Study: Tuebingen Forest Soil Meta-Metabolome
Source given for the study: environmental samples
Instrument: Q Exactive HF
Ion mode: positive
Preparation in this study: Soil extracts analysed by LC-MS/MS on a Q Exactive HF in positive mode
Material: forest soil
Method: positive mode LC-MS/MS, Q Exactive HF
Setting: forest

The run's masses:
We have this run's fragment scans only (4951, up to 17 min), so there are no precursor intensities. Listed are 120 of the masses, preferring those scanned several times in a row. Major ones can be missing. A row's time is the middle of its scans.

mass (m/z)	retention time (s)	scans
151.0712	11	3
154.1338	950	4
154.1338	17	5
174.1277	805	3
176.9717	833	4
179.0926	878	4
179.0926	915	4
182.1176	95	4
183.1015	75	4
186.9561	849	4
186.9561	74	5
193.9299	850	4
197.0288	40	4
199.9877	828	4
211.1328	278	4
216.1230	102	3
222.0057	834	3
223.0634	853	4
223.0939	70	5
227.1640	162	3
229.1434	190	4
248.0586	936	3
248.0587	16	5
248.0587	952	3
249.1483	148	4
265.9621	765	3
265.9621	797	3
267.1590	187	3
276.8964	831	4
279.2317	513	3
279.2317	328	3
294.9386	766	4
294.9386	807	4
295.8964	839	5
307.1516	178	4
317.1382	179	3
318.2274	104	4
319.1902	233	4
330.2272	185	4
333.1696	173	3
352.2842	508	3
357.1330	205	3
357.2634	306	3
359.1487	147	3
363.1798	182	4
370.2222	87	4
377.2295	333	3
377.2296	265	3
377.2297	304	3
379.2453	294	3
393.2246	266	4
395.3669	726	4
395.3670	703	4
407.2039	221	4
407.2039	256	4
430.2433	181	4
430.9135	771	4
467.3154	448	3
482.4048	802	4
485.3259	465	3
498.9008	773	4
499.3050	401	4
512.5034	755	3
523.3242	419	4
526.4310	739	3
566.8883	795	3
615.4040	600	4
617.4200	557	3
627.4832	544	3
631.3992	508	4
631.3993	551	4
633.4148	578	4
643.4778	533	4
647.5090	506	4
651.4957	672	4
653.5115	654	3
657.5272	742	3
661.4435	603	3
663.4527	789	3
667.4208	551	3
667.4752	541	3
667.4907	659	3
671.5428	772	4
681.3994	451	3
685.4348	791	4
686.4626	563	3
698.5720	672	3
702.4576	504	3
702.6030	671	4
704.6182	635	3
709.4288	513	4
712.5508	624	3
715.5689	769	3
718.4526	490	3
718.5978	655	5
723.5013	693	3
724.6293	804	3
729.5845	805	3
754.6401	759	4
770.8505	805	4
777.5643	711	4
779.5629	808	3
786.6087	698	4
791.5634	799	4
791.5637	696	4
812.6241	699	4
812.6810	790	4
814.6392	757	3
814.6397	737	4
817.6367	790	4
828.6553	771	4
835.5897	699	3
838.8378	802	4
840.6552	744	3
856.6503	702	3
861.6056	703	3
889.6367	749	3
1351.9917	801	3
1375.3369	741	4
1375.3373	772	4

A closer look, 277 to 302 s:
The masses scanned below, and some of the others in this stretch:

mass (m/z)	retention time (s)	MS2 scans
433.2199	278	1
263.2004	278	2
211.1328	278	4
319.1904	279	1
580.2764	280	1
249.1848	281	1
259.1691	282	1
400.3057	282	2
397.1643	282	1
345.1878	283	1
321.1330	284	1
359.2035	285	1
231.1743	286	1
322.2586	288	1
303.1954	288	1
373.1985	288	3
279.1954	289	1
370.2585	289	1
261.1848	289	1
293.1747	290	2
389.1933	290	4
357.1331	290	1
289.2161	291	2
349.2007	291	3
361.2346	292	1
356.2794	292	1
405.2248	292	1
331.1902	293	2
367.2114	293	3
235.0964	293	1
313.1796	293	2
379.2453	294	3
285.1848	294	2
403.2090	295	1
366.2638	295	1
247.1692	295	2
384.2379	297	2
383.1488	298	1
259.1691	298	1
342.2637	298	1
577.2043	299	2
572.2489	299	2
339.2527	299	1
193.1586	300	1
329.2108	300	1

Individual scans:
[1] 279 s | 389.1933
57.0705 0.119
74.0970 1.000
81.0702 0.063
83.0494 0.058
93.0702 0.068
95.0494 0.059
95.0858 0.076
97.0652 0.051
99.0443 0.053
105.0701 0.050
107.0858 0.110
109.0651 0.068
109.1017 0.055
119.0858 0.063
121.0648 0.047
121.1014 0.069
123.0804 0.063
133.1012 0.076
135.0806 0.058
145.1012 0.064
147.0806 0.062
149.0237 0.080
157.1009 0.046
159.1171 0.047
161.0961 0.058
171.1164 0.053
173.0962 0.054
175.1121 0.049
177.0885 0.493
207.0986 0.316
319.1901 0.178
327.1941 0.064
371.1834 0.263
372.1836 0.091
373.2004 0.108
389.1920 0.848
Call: C20H30NaO6+; most likely C20H30O6 as [M+Na]+. No structure assigned. (p = 0.83).
Annotated peaks: 57.0705 C4H9+; 81.0702 C6H9+; 83.0494 C5H7O+; 93.0702 C7H9+; 95.0494 C6H7O+; 95.0858 C7H11+; 97.0652 C6H9O+; 99.0443 C5H7O2+; 105.0701 C8H9+; 107.0858 C8H11+; 109.0651 C7H9O+; 109.1017 C8H13+; 119.0858 C9H11+; 121.0648 C8H9O+; 123.0804 C8H11O+; 135.0806 C9H11O+; 147.0806 C10H11O+; 149.0237 C8H5O3+; 161.0961 C11H13O+; 173.0962 C12H13O+; 175.1121 C12H15O+; 177.0885 C9H14NaO2+; 207.0986 C10H16NaO3+ loss of C10H14O3; 319.1901 C19H27O4+ loss of CH3NaO2; 327.1941 C19H28NaO3+ loss of CH2O3; 371.1834 C20H28NaO5+ loss of H2O; 389.1920 precursor

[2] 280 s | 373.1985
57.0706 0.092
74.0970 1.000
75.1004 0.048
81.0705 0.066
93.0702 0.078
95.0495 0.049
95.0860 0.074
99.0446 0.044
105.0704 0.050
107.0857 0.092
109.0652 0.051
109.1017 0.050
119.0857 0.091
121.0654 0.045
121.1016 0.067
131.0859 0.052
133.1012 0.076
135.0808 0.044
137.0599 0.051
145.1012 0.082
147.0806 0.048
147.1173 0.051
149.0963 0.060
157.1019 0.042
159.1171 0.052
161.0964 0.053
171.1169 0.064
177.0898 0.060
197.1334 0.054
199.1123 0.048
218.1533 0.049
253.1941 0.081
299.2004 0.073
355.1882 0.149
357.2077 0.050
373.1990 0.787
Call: C20H30NaO5+; most likely C20H30O5 as [M+Na]+. No structure assigned. Much of the strong signal is not assigned to this ion.

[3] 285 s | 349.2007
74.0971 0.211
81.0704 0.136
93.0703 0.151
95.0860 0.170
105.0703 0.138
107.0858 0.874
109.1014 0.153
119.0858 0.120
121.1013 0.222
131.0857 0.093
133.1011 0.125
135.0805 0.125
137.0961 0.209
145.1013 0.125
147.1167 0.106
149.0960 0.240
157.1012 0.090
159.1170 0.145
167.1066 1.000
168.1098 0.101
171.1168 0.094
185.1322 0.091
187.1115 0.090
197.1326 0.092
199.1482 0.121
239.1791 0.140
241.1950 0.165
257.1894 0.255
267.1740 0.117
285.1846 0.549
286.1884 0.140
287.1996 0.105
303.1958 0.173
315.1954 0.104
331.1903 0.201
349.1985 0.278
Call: Composition C20H29O5+; not identified further. (p = 1.00).
Annotated peaks: 81.0704 C6H9+; 93.0703 C7H9+; 95.0860 C7H11+; 105.0703 C8H9+; 107.0858 C8H11+; 109.1014 C8H13+; 119.0858 C9H11+; 135.0805 C9H11O+; 137.0961 C9H13O+; 167.1066 C10H15O2+ loss of C10H14O3; 185.1322 C14H17+ loss of C6H12O5; 187.1115 C13H15O+ loss of C7H14O4; 197.1326 C15H17+ loss of C5H12O5; 199.1482 C15H19+ loss of C5H10O5; 239.1791 C18H23+ loss of C2H6O5; 241.1950 C18H25+ loss of C2H4O5; 257.1894 C18H25O+ loss of C2H4O4; 267.1740 C19H23O+; 285.1846 C19H25O2+ loss of CH2O2 + H2O; 303.1958 C19H27O3+ loss of CH2O2; 331.1903 C20H27O4+ loss of H2O; 349.1985 precursor

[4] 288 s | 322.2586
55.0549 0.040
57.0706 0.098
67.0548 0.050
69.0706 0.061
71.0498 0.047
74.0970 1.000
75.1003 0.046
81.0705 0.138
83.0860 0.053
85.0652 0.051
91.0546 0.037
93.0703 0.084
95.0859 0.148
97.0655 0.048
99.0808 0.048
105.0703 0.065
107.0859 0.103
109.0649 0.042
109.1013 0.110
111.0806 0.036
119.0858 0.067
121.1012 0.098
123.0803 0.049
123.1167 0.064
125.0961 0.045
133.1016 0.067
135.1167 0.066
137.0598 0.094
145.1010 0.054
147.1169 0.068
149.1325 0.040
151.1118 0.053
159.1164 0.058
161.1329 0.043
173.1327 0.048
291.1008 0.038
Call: Tentative composition C16H36NO5+. (p = 0.68).
Annotated peaks: 57.0706 C4H9+; 67.0548 C5H7+; 69.0706 C5H9+; 71.0498 C4H7O+; 74.0970 C4H12N+; 81.0705 C6H9+; 83.0860 C6H11+; 85.0652 C5H9O+; 93.0703 C7H9+; 95.0859 C7H11+; 97.0655 C6H9O+; 99.0808 C6H11O+; 105.0703 C8H9+; 107.0859 C8H11+; 109.0649 C7H9O+; 109.1013 C8H13+; 119.0858 C9H11+; 123.0803 C8H11O+; 125.0961 C8H13O+; 137.0598 C8H9O2+; 149.1325 C11H17+; 151.1118 C10H15O+; 161.1329 C12H17+

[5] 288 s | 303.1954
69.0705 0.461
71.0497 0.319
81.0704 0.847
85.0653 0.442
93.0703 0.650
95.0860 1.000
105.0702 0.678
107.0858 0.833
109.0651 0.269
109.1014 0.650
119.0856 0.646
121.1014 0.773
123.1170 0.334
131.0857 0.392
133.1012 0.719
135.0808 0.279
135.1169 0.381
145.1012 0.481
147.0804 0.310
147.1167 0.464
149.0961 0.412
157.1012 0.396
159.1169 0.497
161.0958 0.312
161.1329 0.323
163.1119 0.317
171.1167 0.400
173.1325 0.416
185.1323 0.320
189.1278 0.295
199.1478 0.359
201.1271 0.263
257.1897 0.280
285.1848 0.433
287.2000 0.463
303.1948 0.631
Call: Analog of 7-ethenyl-1,4a,7-trimethyl-6-oxo-2,3,4,8,8a,9,10,10a-octahydrophenanthrene-1-carboxylic acid (C=CC1(C)CC2CCC3C(C)(C(=O)O)CCCC3(C)C2=CC1=O); mass difference -14.0157, -CH2. Formula C19H26O3, [M+H]+. Likely change: one CH2 fewer (demethylated form or lower homolog). Treat the relationship as a lead only.
Annotated peaks: 69.0705 C5H9+; 81.0704 C6H9+; 93.0703 C7H9+; 95.0860 C7H11+; 105.0702 C8H9+ loss of C11H18O3; 107.0858 C8H11+ loss of C11H16O3; 109.0651 C7H9O+ loss of C12H18O2; 109.1014 C8H13+ loss of C11H14O3; 119.0856 C9H11+ loss of C10H16O3; 135.0808 C9H11O+ loss of C10H16O2; 147.0804 C10H11O+ loss of C9H16O2; 161.0958 C11H13O+ loss of C8H14O2; 161.1329 C12H17+ loss of C7H10O3; 163.1119 C11H15O+ loss of C8H12O2; 185.1323 C14H17+ loss of C5H10O3; 189.1278 C13H17O+ loss of C6H10O2; 199.1478 C15H19+ loss of C4H8O3; 201.1271 C14H17O+ loss of C5H10O2; 257.1897 C18H25O+ loss of CH2O2; 303.1948 precursor

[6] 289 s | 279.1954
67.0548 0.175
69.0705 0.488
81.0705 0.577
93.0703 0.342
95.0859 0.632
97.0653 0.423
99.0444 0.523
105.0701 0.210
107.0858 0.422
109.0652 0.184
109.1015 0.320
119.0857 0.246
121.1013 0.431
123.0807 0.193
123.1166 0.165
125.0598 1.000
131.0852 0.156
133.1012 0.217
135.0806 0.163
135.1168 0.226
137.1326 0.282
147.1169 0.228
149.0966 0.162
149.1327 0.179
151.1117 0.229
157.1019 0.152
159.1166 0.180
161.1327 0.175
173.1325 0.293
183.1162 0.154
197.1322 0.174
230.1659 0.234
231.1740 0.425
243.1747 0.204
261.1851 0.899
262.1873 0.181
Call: C17H27O3+; most likely C17H26O3 as [M+H]+. No structure assigned. (p = 0.84).
Annotated peaks: 67.0548 C5H7+; 69.0705 C5H9+; 81.0705 C6H9+ loss of C11H18O3; 93.0703 C7H9+ loss of C10H18O3; 95.0859 C7H11+ loss of C10H16O3; 97.0653 C6H9O+ loss of C11H18O2; 99.0444 C5H7O2+ loss of C12H20O; 105.0701 C8H9+ loss of C9H18O3; 107.0858 C8H11+ loss of C9H16O3; 109.0652 C7H9O+ loss of C10H18O2; 109.1015 C8H13+ loss of C9H14O3; 119.0857 C9H11+ loss of C8H16O3; 123.0807 C8H11O+ loss of C9H16O2; 125.0598 C7H9O2+ loss of C10H18O; 135.0806 C9H11O+ loss of C8H16O2; 137.1326 C10H17+ loss of C7H10O3; 149.1327 C11H17+ loss of C6H10O3; 151.1117 C10H15O+ loss of C7H12O2; 161.1327 C12H17+ loss of C5H10O3; 183.1162 C14H15+; 197.1322 C15H17+; 230.1659 C16H22O+•; 231.1740 C16H23O+ loss of CH4O2; 243.1747 C17H23O+ loss of 2 H2O; 261.1851 C17H25O2+ loss of H2O

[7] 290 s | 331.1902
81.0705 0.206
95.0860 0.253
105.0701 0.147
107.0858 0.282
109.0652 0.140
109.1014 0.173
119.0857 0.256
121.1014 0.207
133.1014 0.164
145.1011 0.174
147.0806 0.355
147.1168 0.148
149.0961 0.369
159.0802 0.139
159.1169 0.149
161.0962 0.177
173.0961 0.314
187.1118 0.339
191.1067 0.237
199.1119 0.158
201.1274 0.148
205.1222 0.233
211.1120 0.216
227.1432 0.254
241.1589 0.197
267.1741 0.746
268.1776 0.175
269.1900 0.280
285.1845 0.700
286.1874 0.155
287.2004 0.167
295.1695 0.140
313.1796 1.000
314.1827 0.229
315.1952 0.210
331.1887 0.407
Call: C20H27O4+; most likely C20H26O4 as [M+H]+. No structure assigned. (p = 0.88).
Annotated peaks: 81.0705 C6H9+; 95.0860 C7H11+; 105.0701 C8H9+; 107.0858 C8H11+; 109.0652 C7H9O+; 109.1014 C8H13+; 119.0857 C9H11+; 147.0806 C10H11O+ loss of C10H16O3; 159.0802 C11H11O+ loss of C9H16O3; 161.0962 C11H13O+ loss of C9H14O3; 173.0961 C12H13O+ loss of C8H14O3; 187.1118 C13H15O+ loss of C7H12O3; 191.1067 C12H15O2+ loss of C8H12O2; 199.1119 C14H15O+ loss of C6H12O3; 201.1274 C14H17O+ loss of C6H10O3; 205.1222 C13H17O2+ loss of C7H10O2; 211.1120 C15H15O+ loss of C5H12O3; 227.1432 C16H19O+ loss of C4H8O3; 241.1589 C17H21O+ loss of C3H6O3; 267.1741 C19H23O+ loss of CH2O2 + H2O; 269.1900 C19H25O+ loss of CH2O3; 285.1845 C19H25O2+ loss of CH2O2; 287.2004 C19H27O2+ loss of CO2; 295.1695 C20H23O2+ loss of 2 H2O; 313.1796 C20H25O3+ loss of H2O; 331.1887 precursor
Possible structures for C20H26O4 [M+H]+ (probability): 15-Hydroxy-7-oxodehydroabietic acid, CC(C)(O)c1ccc2c(c1)C(=O)CC1C(C)(C(=O)O)CCCC21C: 8%; CC(C)C1=CC2(O)CCC3C4(C)CCCC3(C(=O)OC4)C2=CC1=O: 5%; not listed: 87%

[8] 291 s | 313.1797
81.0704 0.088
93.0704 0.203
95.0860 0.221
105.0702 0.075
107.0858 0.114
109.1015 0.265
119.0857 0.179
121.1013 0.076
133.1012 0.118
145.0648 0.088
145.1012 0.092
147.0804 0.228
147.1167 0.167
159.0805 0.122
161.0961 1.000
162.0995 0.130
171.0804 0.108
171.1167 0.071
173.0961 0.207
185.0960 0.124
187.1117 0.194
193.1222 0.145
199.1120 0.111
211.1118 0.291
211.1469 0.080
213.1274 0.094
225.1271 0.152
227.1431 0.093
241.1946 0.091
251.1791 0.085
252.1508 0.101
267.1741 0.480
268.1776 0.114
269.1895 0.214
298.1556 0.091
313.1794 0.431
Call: Composition C20H25O3+; not identified further. (p = 1.00).
Annotated peaks: 81.0704 C6H9+; 93.0704 C7H9+; 95.0860 C7H11+; 105.0702 C8H9+; 107.0858 C8H11+; 109.1015 C8H13+; 119.0857 C9H11+ loss of C11H14O3; 145.0648 C10H9O+ loss of C10H16O2; 147.0804 C10H11O+ loss of C10H14O2; 159.0805 C11H11O+ loss of C9H14O2; 161.0961 C11H13O+ loss of C9H12O2; 171.0804 C12H11O+ loss of C8H14O2; 173.0961 C12H13O+ loss of C8H12O2; 185.0960 C13H13O+ loss of C7H12O2; 187.1117 C13H15O+ loss of C7H10O2; 193.1222 C12H17O2+ loss of C8H8O; 199.1120 C14H15O+ loss of C6H10O2; 211.1118 C15H15O+ loss of C5H10O2; 213.1274 C15H17O+ loss of C5H8O2; 225.1271 C16H17O+ loss of C4H8O2; 227.1431 C16H19O+ loss of C4H6O2; 241.1946 C18H25+ loss of C2O3; 251.1791 C19H23+ loss of CH2O3; 252.1508 C18H20O+•; 267.1741 C19H23O+ loss of CH2O2; 269.1895 C19H25O+ loss of CO2; 313.1794 precursor

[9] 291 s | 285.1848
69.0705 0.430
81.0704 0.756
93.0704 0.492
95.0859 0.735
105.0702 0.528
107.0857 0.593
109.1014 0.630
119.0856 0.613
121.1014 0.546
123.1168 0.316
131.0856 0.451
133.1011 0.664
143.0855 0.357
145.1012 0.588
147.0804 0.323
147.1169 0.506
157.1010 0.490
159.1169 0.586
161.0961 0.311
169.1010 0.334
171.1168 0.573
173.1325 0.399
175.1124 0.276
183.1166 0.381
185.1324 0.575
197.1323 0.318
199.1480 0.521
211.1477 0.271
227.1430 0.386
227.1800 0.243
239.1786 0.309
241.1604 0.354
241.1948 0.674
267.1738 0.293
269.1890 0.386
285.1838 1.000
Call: Composition C19H25O2+; not identified further. (p = 1.00).
Annotated peaks: 69.0705 C5H9+; 81.0704 C6H9+; 93.0704 C7H9+ loss of C12H16O2; 95.0859 C7H11+ loss of C12H14O2; 105.0702 C8H9+ loss of C11H16O2; 107.0857 C8H11+ loss of C11H14O2; 109.1014 C8H13+ loss of C11H12O2; 119.0856 C9H11+ loss of C10H14O2; 143.0855 C11H11+ loss of C8H14O2; 147.0804 C10H11O+ loss of C9H14O; 161.0961 C11H13O+ loss of C8H12O; 169.1010 C13H13+ loss of C6H12O2; 175.1124 C12H15O+ loss of C7H10O; 183.1166 C14H15+ loss of C5H10O2; 185.1324 C14H17+ loss of C5H8O2; 197.1323 C15H17+ loss of C4H8O2; 199.1480 C15H19+ loss of C4H6O2; 211.1477 C16H19+ loss of C3H6O2; 227.1430 C16H19O+ loss of C3H6O; 227.1800 C17H23+ loss of C2H2O2; 241.1948 C18H25+ loss of CO2; 267.1738 C19H23O+ loss of H2O; 285.1838 precursor

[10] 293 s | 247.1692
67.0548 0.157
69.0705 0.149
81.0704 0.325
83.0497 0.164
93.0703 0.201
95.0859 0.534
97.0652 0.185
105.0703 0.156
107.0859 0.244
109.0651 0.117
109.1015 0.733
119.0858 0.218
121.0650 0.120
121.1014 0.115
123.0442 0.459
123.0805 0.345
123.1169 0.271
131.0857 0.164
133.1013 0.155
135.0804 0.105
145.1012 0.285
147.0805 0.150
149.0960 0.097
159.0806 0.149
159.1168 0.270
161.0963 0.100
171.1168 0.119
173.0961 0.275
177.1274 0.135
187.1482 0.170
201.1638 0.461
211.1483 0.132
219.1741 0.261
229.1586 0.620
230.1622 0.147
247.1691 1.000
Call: Composition C16H23O2+; not identified further. (p = 1.00).
Annotated peaks: 67.0548 C5H7+ loss of C11H16O2; 69.0705 C5H9+ loss of C11H14O2; 81.0704 C6H9+ loss of C10H14O2; 83.0497 C5H7O+ loss of C11H16O; 93.0703 C7H9+ loss of C9H14O2; 95.0859 C7H11+ loss of C9H12O2; 97.0652 C6H9O+ loss of C10H14O; 105.0703 C8H9+ loss of C8H14O2; 107.0859 C8H11+ loss of C8H12O2; 109.0651 C7H9O+ loss of C9H14O; 109.1015 C8H13+ loss of C8H10O2; 119.0858 C9H11+ loss of C7H12O2; 121.0650 C8H9O+ loss of C8H14O; 123.0442 C7H7O2+ loss of C9H16; 123.0805 C8H11O+ loss of C8H12O; 135.0804 C9H11O+ loss of C7H12O; 147.0805 C10H11O+ loss of C6H12O; 159.0806 C11H11O+ loss of C5H12O; 161.0963 C11H13O+ loss of C5H10O; 173.0961 C12H13O+ loss of C4H10O; 177.1274 C12H17O+ loss of C4H6O; 187.1482 C14H19+ loss of C2H4O2; 201.1638 C15H21+ loss of CH2O2; 211.1483 C16H19+ loss of 2 H2O; 219.1741 C15H23O+ loss of CO; 229.1586 C16H21O+ loss of H2O; 247.1691 precursor

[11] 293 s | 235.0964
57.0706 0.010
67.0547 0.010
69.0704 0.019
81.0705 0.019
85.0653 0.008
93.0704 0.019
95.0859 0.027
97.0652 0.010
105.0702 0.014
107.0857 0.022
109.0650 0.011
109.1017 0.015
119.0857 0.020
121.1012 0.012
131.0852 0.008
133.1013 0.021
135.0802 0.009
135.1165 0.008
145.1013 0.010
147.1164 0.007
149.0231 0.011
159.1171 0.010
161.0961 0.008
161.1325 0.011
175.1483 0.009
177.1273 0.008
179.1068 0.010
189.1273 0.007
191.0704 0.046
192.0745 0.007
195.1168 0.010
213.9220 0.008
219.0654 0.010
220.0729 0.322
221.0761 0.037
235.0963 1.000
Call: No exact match. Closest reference: 5,6,7-Trimethoxycoumarin, COc1cc2oc(=O)ccc2c(OC)c1OC ([M+H]+ 237.0757), shifted by -1.9793 (+CH2 -O). Formula C13H14O4, [M+H]+. Treat the relationship as a lead only.
Annotated peaks: 57.0706 C4H9+ loss of C9H6O4; 67.0547 C5H7+ loss of C8H8O4; 69.0704 C5H9+ loss of C8H6O4; 81.0705 C6H9+ loss of C7H6O4; 85.0653 C5H9O+ loss of C8H6O3; 93.0704 C7H9+ loss of C6H6O4; 95.0859 C7H11+ loss of C6H4O4; 97.0652 C6H9O+ loss of C7H6O3; 105.0702 C8H9+ loss of C5H6O4; 107.0857 C8H11+ loss of C5H4O4; 109.0650 C7H9O+ loss of C6H6O3; 119.0857 C9H11+ loss of C4H4O4; 135.0802 C9H11O+ loss of C4H4O3; 161.0961 C11H13O+ loss of C2H2O3; 191.0704 C11H11O3+ loss of C2H4O; 219.0654 C12H11O4+ loss of CH4; 220.0729 C12H12O4+•; 235.0963 precursor

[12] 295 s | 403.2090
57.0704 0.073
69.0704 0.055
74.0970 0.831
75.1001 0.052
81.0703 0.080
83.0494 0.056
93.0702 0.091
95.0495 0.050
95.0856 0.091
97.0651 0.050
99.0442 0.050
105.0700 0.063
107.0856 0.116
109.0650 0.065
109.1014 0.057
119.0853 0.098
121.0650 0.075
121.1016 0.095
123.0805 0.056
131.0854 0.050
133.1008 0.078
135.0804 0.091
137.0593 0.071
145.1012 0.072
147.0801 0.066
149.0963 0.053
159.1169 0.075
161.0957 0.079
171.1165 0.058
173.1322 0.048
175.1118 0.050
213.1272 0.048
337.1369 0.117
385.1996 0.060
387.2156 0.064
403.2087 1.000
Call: C21H32NaO6+; most likely C21H32O6 as [M+Na]+. No structure assigned.

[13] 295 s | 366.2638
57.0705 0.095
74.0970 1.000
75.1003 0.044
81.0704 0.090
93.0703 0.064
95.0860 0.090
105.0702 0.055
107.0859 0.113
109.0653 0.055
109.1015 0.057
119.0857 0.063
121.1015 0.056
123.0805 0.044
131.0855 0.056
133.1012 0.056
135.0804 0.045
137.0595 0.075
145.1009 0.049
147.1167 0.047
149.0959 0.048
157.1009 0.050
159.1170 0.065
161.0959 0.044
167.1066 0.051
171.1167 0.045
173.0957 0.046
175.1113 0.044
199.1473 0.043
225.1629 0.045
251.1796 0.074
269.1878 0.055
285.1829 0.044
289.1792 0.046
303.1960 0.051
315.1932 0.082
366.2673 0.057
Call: Tentative composition C21H36NO4+. (p = 0.86).
Annotated peaks: 57.0705 C4H9+; 81.0704 C6H9+; 93.0703 C7H9+; 95.0860 C7H11+; 105.0702 C8H9+; 107.0859 C8H11+; 109.0653 C7H9O+; 109.1015 C8H13+; 119.0857 C9H11+; 123.0805 C8H11O+; 135.0804 C9H11O+; 137.0595 C8H9O2+; 161.0959 C11H13O+; 167.1066 C10H15O2+ loss of C11H21NO2; 173.0957 C12H13O+; 175.1113 C12H15O+ loss of C9H21NO3; 251.1796 C19H23+; 289.1792 C18H25O3+; 303.1960 C19H27O3+; 366.2673 precursor

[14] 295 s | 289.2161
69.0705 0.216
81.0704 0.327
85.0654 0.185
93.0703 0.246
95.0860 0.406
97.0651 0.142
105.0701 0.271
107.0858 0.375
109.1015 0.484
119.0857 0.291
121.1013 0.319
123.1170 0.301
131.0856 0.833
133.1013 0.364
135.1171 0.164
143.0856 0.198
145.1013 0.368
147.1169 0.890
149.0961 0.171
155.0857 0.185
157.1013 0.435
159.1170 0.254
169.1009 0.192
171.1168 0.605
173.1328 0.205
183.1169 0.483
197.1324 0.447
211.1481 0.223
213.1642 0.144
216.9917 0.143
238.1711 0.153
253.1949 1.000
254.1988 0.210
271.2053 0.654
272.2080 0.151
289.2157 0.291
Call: Composition C19H29O2+; not identified further. (p = 1.00).
Annotated peaks: 69.0705 C5H9+; 81.0704 C6H9+; 85.0654 C5H9O+; 93.0703 C7H9+ loss of C12H20O2; 95.0860 C7H11+ loss of C12H18O2; 97.0651 C6H9O+ loss of C13H20O; 105.0701 C8H9+ loss of C11H20O2; 107.0858 C8H11+ loss of C11H18O2; 109.1015 C8H13+ loss of C11H16O2; 119.0857 C9H11+ loss of C10H18O2; 143.0856 C11H11+ loss of C8H18O2; 155.0857 C12H11+; 211.1481 C16H19+; 213.1642 C16H21+ loss of C3H8O2; 238.1711 C18H22+•; 253.1949 C19H25+ loss of 2 H2O; 271.2053 C19H27O+ loss of H2O; 289.2157 precursor

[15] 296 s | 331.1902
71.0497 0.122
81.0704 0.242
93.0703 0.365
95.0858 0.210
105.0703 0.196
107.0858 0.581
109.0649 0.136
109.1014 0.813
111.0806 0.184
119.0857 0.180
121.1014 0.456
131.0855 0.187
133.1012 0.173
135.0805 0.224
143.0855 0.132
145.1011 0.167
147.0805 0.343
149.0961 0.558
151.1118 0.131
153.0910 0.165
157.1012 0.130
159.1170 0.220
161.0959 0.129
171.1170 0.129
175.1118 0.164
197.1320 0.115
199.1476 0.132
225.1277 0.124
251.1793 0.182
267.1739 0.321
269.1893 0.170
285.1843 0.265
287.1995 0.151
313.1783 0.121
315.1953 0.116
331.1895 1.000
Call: Composition C20H27O4+; not identified further. (p = 1.00).
Annotated peaks: 71.0497 C4H7O+; 81.0704 C6H9+; 93.0703 C7H9+; 95.0858 C7H11+; 105.0703 C8H9+; 107.0858 C8H11+; 109.0649 C7H9O+; 109.1014 C8H13+; 111.0806 C7H11O+; 119.0857 C9H11+; 135.0805 C9H11O+ loss of C11H16O3; 143.0855 C11H11+ loss of C9H16O4; 147.0805 C10H11O+ loss of C10H16O3; 151.1118 C10H15O+ loss of C10H12O3; 153.0910 C9H13O2+ loss of C11H14O2; 161.0959 C11H13O+ loss of C9H14O3; 175.1118 C12H15O+ loss of C8H12O3; 197.1320 C15H17+ loss of C5H10O4; 199.1476 C15H19+ loss of C5H8O4; 225.1277 C16H17O+ loss of C4H10O3; 251.1793 C19H23+ loss of CH4O4; 267.1739 C19H23O+ loss of CH2O2 + H2O; 285.1843 C19H25O2+ loss of CH2O2; 331.1895 precursor

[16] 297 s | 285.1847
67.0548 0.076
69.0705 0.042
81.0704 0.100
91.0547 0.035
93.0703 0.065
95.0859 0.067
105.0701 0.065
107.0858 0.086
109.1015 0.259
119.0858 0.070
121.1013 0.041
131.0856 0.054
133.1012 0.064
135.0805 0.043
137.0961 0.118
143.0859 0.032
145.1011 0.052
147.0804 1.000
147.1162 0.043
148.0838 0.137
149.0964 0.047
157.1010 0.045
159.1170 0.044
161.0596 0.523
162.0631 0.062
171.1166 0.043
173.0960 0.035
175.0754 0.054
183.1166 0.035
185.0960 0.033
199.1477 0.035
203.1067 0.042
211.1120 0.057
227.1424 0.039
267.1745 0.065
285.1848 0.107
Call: Composition C19H25O2+; not identified further. (p = 1.00).
Annotated peaks: 67.0548 C5H7+; 69.0705 C5H9+; 81.0704 C6H9+; 93.0703 C7H9+ loss of C12H16O2; 95.0859 C7H11+ loss of C12H14O2; 105.0701 C8H9+ loss of C11H16O2; 107.0858 C8H11+ loss of C11H14O2; 109.1015 C8H13+ loss of C11H12O2; 119.0858 C9H11+ loss of C10H14O2; 135.0805 C9H11O+ loss of C10H14O; 137.0961 C9H13O+ loss of C10H12O; 147.0804 C10H11O+ loss of C9H14O; 161.0596 C10H9O2+ loss of C9H16; 175.0754 C11H11O2+ loss of C8H14; 203.1067 C13H15O2+ loss of C6H10; 211.1120 C15H15O+ loss of C4H10O; 267.1745 C19H23O+ loss of H2O; 285.1848 precursor

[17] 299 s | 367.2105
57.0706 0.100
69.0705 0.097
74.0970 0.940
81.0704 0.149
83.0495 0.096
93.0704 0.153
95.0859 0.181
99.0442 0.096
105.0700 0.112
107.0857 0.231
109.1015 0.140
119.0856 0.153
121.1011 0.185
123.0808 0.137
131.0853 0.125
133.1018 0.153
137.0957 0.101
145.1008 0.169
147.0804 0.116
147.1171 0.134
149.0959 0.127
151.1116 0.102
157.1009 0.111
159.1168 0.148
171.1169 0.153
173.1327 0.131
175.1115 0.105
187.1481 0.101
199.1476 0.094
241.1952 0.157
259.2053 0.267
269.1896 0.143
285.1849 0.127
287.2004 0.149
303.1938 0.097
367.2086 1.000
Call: Precursor loses C6H12O6 to 187.1481. Small ions: 151.1116 C10H15O+, 123.0808 C8H11O+, 119.0856 C9H11+, 109.1015 C8H13+, 107.0857 C8H11+, 105.0700 C8H9+, 99.0442 C5H7O2+, 95.0859 C7H11+, 93.0704 C7H9+, 83.0495 C5H7O+, 81.0704 C6H9+, 74.0970 C4H12N+.

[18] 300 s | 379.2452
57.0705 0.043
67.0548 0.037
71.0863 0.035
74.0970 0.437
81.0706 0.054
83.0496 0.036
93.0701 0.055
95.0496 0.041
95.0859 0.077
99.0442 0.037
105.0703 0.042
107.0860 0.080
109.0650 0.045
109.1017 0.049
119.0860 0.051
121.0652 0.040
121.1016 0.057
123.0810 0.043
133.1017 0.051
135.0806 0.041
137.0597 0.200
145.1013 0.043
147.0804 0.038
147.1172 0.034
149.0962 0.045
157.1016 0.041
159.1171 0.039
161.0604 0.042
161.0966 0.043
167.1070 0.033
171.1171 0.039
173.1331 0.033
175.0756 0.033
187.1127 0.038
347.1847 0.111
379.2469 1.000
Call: Tentative composition C20H36NaO5+. This spectrum alone may not be enough to confirm it. (p = 0.52).
Annotated peaks: 57.0705 C4H9+; 67.0548 C5H7+; 71.0863 C5H11+; 81.0706 C6H9+; 83.0496 C5H7O+; 93.0701 C7H9+; 95.0496 C6H7O+; 95.0859 C7H11+; 99.0442 C5H7O2+; 105.0703 C8H9+; 107.0860 C8H11+; 109.0650 C7H9O+; 109.1017 C8H13+; 119.0860 C9H11+; 121.0652 C8H9O+; 123.0810 C8H11O+; 135.0806 C9H11O+; 137.0597 C8H9O2+; 147.0804 C10H11O+; 161.0604 C10H9O2+; 161.0966 C11H13O+; 167.1070 C10H15O2+; 175.0756 C11H11O2+; 187.1127 C13H15O+; 379.2469 precursor

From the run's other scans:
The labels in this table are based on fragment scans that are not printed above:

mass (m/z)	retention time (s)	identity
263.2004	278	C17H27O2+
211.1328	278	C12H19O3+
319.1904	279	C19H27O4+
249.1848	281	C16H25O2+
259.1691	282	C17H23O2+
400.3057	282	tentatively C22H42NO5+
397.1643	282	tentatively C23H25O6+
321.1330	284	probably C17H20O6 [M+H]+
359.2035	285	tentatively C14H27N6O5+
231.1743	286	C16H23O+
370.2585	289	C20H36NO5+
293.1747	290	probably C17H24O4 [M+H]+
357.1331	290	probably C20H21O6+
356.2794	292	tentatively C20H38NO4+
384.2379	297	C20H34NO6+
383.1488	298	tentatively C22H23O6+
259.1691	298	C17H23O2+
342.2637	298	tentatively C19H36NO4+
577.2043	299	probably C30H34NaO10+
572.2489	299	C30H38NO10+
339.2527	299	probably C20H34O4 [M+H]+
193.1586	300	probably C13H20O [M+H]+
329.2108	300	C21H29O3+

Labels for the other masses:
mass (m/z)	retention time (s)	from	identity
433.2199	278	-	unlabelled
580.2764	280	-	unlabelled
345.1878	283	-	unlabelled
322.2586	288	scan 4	tentatively C16H36NO5+
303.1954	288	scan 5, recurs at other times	probably C19H26O3 [M+H]+ (perhaps background, or a peak's tail)
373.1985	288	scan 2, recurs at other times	probably C20H30O5 [M+Na]+ (the spectrum may be mixed) (perhaps background, or a peak's tail)
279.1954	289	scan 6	probably C17H26O3 [M+H]+
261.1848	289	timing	probably [M+H-H2O]+ of the molecule that gives 279.1954 (C17H26O3)
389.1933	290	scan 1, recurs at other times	probably C20H30O6 [M+Na]+ (perhaps background, or a peak's tail)
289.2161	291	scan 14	C19H29O2+
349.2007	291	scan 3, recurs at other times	C20H29O5+ (perhaps background, or a peak's tail)
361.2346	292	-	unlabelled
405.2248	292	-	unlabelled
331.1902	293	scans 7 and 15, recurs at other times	probably C20H26O4 [M+H]+ (perhaps background, or a peak's tail)
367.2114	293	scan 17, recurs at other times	unlabelled (perhaps background, or a peak's tail)
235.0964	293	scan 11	probably C13H14O4 [M+H]+
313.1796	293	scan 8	C20H25O3+
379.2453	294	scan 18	tentatively C20H36NaO5+
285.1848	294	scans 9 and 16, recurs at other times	C19H25O2+ (perhaps background, or a peak's tail)
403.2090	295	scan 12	probably C21H32O6 [M+Na]+
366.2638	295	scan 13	tentatively C21H36NO4+
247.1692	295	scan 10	C16H23O2+

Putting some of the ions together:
- At 289 s, 2 masses probably come from one molecule, C17H26O3: 279.1954 [M+H]+ and 261.1848 [M+H-H2O]+.